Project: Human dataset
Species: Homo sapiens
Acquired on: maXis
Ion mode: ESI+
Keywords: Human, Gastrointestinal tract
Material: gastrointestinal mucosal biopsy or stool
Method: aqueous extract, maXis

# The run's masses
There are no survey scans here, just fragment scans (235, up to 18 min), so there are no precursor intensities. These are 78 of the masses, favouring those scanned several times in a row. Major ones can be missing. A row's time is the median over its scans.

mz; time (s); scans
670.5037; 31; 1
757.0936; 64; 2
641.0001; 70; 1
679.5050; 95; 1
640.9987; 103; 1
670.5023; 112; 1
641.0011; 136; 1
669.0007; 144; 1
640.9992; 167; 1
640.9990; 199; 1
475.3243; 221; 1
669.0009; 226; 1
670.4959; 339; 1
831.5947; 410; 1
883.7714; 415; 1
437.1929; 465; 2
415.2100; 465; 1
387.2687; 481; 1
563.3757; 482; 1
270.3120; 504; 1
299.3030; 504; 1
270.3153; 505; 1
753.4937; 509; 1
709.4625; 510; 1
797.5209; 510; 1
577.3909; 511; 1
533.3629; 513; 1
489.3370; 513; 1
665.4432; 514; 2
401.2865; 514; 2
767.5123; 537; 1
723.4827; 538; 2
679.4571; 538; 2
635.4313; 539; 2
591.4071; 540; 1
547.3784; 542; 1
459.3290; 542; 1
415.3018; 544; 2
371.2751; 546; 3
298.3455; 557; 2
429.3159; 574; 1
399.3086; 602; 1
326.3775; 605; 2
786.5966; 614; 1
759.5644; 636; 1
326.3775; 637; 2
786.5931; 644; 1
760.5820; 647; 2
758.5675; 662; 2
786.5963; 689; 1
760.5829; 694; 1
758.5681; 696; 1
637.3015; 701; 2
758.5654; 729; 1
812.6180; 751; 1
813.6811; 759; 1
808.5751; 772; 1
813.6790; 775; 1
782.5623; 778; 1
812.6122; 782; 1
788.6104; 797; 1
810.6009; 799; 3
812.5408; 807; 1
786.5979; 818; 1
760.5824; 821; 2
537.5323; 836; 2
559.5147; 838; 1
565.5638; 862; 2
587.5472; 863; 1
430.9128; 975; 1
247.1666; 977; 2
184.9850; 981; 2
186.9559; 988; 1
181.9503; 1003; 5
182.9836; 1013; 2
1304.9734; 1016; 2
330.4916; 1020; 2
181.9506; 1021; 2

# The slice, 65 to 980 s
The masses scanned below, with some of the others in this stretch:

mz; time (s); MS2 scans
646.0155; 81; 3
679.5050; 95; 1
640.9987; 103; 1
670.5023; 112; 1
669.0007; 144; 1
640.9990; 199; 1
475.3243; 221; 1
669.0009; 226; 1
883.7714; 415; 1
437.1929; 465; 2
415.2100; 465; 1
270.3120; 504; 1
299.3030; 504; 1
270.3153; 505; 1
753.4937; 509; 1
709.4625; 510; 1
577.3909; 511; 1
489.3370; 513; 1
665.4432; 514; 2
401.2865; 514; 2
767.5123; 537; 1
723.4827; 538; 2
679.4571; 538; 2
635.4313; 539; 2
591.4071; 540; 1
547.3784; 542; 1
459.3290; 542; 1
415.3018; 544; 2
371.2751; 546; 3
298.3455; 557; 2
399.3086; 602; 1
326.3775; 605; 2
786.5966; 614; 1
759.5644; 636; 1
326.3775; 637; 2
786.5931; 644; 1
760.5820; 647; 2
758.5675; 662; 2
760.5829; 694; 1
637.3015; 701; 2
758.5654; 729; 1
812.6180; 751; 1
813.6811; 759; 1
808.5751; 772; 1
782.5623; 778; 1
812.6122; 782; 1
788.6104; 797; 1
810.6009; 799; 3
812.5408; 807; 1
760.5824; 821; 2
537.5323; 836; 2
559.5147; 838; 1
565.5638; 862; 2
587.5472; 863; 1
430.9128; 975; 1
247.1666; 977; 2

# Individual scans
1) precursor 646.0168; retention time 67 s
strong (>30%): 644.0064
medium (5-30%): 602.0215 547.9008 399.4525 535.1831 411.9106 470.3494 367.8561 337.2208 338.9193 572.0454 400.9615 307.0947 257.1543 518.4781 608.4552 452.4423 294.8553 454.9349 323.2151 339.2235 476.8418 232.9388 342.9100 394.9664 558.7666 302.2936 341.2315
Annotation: Tentative composition C24H21BrN7O6S2+.

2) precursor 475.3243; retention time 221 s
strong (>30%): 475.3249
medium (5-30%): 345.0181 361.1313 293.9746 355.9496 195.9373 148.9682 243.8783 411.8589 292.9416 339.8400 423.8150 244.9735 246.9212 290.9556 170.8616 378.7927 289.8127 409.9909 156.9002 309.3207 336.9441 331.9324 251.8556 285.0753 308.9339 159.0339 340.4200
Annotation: Tentative composition C24H44N4NaO4+. Another ion of the same compound would help confirm this.

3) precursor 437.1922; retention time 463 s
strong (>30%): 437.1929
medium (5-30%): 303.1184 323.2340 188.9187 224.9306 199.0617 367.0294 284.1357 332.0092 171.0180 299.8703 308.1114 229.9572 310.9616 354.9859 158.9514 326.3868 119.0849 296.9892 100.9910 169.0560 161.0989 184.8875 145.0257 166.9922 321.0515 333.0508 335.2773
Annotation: Tentative composition C24H30NaO6+. This scan alone may not settle the call.

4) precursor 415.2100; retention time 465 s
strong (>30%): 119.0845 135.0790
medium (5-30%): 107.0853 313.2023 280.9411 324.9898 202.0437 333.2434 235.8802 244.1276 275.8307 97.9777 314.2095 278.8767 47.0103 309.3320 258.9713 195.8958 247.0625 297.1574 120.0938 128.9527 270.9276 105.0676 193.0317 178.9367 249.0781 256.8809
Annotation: Tentative composition C24H31O6+.
Assigned peaks: 107.0853: C8H11+; 119.0845: C9H11+; 135.0790: C9H11O+

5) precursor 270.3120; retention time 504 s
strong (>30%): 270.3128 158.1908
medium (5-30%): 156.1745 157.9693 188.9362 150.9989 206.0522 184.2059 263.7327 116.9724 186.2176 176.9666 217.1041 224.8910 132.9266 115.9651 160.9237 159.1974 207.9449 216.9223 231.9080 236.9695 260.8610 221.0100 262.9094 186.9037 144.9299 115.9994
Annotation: No confident formula. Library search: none.

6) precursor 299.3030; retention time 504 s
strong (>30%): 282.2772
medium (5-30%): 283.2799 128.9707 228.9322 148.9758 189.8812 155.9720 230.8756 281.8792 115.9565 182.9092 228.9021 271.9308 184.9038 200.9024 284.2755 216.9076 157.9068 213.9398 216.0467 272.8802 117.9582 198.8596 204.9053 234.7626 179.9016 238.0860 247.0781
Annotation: Ion C18H39N2O+, likely [M+H]+ of C18H38N2O; structure open. This scan alone may not settle the call.
Assigned peaks: 282.2772: C18H36NO+ (NH3 lost)

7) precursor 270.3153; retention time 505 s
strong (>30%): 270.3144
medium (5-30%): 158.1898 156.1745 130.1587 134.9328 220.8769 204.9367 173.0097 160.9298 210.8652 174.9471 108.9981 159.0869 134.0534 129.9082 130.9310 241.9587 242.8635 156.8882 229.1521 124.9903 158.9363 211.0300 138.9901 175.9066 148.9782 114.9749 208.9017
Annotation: Ion formula C18H40N+; adduct and structure open.

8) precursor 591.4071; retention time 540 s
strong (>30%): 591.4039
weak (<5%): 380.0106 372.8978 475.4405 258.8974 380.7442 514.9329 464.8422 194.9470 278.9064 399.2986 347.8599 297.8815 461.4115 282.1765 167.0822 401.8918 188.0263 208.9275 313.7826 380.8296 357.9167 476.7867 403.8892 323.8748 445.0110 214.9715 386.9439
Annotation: Tentative composition C29H60NaO10+. Another ion of the same compound would help confirm this.

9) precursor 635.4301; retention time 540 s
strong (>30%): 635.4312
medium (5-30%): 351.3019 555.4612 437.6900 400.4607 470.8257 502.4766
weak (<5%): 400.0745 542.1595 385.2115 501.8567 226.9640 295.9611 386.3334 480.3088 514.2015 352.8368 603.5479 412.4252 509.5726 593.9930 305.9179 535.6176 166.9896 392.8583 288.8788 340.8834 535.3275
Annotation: Tentative composition C31H64NaO11+. Another ion of the same compound would help confirm this.

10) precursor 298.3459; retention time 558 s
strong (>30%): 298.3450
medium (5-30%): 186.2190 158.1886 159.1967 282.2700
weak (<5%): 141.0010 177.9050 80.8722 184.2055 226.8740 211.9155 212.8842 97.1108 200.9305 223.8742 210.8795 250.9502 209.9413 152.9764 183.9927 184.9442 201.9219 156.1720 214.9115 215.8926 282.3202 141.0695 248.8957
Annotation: Tentative composition C20H44N+.

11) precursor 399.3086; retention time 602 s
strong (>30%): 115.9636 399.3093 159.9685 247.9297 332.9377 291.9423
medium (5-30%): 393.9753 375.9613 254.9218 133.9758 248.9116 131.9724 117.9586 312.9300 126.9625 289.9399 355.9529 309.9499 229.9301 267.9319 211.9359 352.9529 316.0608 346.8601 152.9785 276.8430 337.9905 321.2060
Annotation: Tentative composition C21H44NaO5+. Another ion of the same compound would help confirm this. Much of the strong signal is not assigned to this ion.

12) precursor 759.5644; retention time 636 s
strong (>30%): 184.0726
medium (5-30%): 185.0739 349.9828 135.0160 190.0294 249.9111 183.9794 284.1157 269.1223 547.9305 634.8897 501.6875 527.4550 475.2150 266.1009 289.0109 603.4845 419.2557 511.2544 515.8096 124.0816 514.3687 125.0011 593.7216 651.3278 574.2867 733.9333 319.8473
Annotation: Tentative composition C41H80N2O8P+.
Assigned peaks: 184.0726: C5H15NO4P+; 266.1009: C13H16NO5+; 419.2557: C21H40O6P+; 527.4550: C32H64O3P+

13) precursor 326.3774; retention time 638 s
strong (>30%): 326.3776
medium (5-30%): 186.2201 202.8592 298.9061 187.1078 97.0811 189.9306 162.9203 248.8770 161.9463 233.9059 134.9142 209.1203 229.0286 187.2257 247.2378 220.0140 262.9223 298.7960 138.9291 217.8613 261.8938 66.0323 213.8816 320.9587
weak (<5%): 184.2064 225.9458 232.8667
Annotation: Tentative composition C22H48N+.

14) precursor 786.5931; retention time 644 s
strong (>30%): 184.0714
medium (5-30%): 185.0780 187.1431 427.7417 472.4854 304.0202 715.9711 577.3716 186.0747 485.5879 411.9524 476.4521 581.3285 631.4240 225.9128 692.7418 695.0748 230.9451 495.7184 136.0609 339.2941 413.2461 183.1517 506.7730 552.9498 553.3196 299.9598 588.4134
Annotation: Tentative composition C44H85NO8P+. Likely class: Glycerophospholipids. This scan alone may not settle the call.
Assigned peaks: 136.0609: C4H10NO4+; 184.0714: C5H15NO4P+; 472.4854: C33H62N+

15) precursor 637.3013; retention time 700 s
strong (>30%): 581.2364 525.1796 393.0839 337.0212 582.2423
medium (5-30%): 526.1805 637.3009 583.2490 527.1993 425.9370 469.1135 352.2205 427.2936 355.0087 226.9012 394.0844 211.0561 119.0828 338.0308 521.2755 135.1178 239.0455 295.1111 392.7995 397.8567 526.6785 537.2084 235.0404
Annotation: Losses from the precursor: C4H8 to 581.2364. No confident formula. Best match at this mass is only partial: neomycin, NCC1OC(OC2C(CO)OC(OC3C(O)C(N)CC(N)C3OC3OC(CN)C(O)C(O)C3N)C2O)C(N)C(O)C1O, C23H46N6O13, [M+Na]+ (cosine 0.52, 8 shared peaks).

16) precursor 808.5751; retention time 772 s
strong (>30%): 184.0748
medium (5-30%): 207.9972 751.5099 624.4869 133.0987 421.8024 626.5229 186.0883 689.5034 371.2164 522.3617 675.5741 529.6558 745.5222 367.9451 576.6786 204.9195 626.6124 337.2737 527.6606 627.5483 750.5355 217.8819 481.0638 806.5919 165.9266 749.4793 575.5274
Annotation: Tentative composition C42H83NO11P+. This scan alone may not settle the call.
Chance of each structure for C42H82NO11P [M+H]+: CCCCCCCCCCCCCCCC(=O)OCC(COP(=O)([O-])OCC[N+](C)(C)C)OC(=O)CCCCCCCC1OOC(CCCCCCCC)O1, p=0.27; not listed, p=0.73
Assigned peaks: 184.0748: C12H10NO+; 186.0883: C5H17NO4P+; 337.2737: C21H37O3+; 371.2164: C16H36O7P+; 626.5229: C37H73NO4P+ (C5H10O7 lost); 627.5483: C38H76O4P+ (C4H7NO7 lost); 675.5741: C39H79O8+ (C3H4NO3P lost); 751.5099: C39H76O11P+ (C3H7N lost)

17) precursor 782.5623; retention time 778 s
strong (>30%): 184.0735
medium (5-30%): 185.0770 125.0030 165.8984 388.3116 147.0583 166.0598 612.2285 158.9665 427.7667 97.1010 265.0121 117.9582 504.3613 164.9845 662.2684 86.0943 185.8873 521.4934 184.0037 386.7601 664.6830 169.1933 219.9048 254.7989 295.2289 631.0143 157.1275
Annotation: Likely the lipid PC 36:4 (C44H80NO8P, [M+H]+).
Assigned peaks: 97.1010: C7H13+; 169.1933: C12H25+; 184.0735: C5H15NO4P+; 504.3613: C30H51NO3P+; 521.4934: C34H65O3+

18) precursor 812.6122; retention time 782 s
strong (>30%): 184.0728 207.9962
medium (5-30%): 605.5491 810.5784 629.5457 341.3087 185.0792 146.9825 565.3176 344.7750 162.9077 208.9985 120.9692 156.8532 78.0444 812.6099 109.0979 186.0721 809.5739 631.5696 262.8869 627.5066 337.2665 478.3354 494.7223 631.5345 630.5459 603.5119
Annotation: Ion C46H87NO8P+, likely [M+H]+ of C46H86NO8P; structure open. Likely class: Glycerophospholipids.
Assigned peaks: 120.9692: C2H2O4P+; 146.9825: C4H4O4P+; 184.0728: C5H15NO4P+; 185.0792: C9H13O4+; 603.5119: C35H72O5P+; 605.5491: C39H73O4+; 627.5066: C37H72O5P+ (C9H15NO3 lost); 630.5459: C40H72NO4+ (C6H15O4P lost); 631.5696: C41H75O4+ (C5H12NO4P lost); 812.6099: precursor

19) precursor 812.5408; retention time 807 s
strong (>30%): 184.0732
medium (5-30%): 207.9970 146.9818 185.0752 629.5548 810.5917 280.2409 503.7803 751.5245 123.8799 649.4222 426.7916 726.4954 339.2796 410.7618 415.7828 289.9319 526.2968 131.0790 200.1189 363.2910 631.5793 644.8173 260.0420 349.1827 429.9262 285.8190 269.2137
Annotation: Tentative composition C44H79NO10P+. Likely class: Glycerophospholipids.
Assigned peaks: 184.0732: C5H15NO4P+; 649.4222: C37H62O7P+ (C7H17NO3 lost); 751.5245: C43H76O8P+ (CH3NO2 lost)

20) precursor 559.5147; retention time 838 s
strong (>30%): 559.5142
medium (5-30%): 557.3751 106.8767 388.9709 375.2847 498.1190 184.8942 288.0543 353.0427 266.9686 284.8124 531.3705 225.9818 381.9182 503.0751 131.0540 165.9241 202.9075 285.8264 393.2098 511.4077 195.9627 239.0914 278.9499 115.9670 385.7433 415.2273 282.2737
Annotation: Ion formula C34H68N2NaO2+; adduct and structure open. Another ion of the same compound would help confirm this.

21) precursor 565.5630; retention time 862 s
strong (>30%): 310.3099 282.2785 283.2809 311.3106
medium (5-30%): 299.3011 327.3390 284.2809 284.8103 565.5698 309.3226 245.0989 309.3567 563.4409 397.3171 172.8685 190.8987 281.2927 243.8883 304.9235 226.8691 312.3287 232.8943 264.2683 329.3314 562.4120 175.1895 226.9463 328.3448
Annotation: Tentative composition C36H73N2O2+.

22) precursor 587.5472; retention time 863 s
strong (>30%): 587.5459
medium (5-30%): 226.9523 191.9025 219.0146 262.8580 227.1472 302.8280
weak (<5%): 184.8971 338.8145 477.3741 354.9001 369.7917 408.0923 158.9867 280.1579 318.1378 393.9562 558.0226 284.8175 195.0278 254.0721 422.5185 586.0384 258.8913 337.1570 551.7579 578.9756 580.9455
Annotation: Tentative composition C36H72N2NaO2+. Another ion of the same compound would help confirm this.

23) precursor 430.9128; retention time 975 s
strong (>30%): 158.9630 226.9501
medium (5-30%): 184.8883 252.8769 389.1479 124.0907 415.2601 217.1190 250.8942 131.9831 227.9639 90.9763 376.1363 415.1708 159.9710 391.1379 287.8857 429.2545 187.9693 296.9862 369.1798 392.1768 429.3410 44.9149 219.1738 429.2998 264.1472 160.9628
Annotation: Reads as salt cluster ion. This scan alone may not settle the call.

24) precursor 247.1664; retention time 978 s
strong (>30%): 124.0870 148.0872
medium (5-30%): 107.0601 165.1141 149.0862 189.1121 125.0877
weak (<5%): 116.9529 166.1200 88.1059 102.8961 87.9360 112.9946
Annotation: Tentative composition C12H19N6+.
Assigned peaks: 107.0601: C6H7N2+ (C6H12N4 lost); 124.0870: C6H10N3+ (C6H9N3 lost); 148.0872: C8H10N3+ (C4H9N3 lost); 165.1141: C8H13N4+ (C4H6N2 lost); 189.1121: C10H13N4+ (C2H6N2 lost)

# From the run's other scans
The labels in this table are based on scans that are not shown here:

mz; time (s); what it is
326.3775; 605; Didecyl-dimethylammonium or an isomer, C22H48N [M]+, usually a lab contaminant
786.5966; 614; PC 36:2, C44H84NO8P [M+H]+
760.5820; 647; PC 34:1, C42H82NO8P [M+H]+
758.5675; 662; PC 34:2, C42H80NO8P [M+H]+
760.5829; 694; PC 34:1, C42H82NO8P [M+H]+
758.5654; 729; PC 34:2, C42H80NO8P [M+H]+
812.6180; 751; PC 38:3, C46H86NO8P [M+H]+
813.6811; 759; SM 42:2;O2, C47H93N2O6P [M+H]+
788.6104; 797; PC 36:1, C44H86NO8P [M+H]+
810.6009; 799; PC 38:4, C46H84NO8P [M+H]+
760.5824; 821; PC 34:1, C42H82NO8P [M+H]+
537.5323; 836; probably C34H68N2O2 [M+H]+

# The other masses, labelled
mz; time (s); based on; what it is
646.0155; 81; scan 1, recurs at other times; tentatively C24H21BrN7O6S2+ (perhaps background, or a peak's tail)
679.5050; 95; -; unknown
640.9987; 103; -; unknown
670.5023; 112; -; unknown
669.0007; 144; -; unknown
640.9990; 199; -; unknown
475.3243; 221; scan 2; tentatively C24H44N4NaO4+
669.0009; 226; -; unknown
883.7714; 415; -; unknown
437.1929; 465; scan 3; tentatively C24H30NaO6+
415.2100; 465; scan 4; tentatively C24H31O6+
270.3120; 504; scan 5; unknown
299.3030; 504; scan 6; probably C18H38N2O [M+H]+
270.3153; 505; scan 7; probably C18H40N+
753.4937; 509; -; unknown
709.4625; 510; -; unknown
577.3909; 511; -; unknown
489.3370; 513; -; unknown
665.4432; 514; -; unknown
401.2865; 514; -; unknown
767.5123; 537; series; likely an ethoxylated polymer, in a series 44.026 Da apart in neutral mass
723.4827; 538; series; likely an ethoxylated polymer, in a series 44.026 Da apart in neutral mass
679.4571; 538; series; likely an ethoxylated polymer, in a series 44.026 Da apart in neutral mass
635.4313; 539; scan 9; tentatively C31H64NaO11+, in a PEG-type series, so probably a contaminant
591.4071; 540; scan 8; tentatively C29H60NaO10+, in a PEG-type series, so probably a contaminant
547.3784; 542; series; likely an ethoxylated polymer, in a series 44.026 Da apart in neutral mass
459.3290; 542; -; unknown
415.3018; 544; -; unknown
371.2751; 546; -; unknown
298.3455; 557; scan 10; tentatively C20H44N+
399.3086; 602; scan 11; tentatively C21H44NaO5+ (the spectrum may be mixed)
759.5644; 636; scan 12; tentatively C41H80N2O8P+
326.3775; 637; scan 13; tentatively C22H48N+
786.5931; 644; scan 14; tentatively C44H85NO8P+
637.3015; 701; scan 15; unknown
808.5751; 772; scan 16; tentatively C42H83NO11P+
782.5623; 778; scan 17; likely PC 36:4, C44H80NO8P [M+H]+
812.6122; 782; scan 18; probably C46H86NO8P [M+H]+
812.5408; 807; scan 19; tentatively C44H79NO10P+
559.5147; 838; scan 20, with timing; probably [M+Na]+ of the molecule that gives 537.5323 (C34H68N2O2)
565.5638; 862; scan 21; tentatively C36H73N2O2+
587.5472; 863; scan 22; tentatively C36H72N2NaO2+
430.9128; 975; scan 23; probably a salt cluster ion
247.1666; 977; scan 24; tentatively C12H19N6+

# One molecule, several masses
- At 836 s, 2 masses probably come from one molecule, C34H68N2O2: 537.5323 [M+H]+ and 559.5147 [M+Na]+.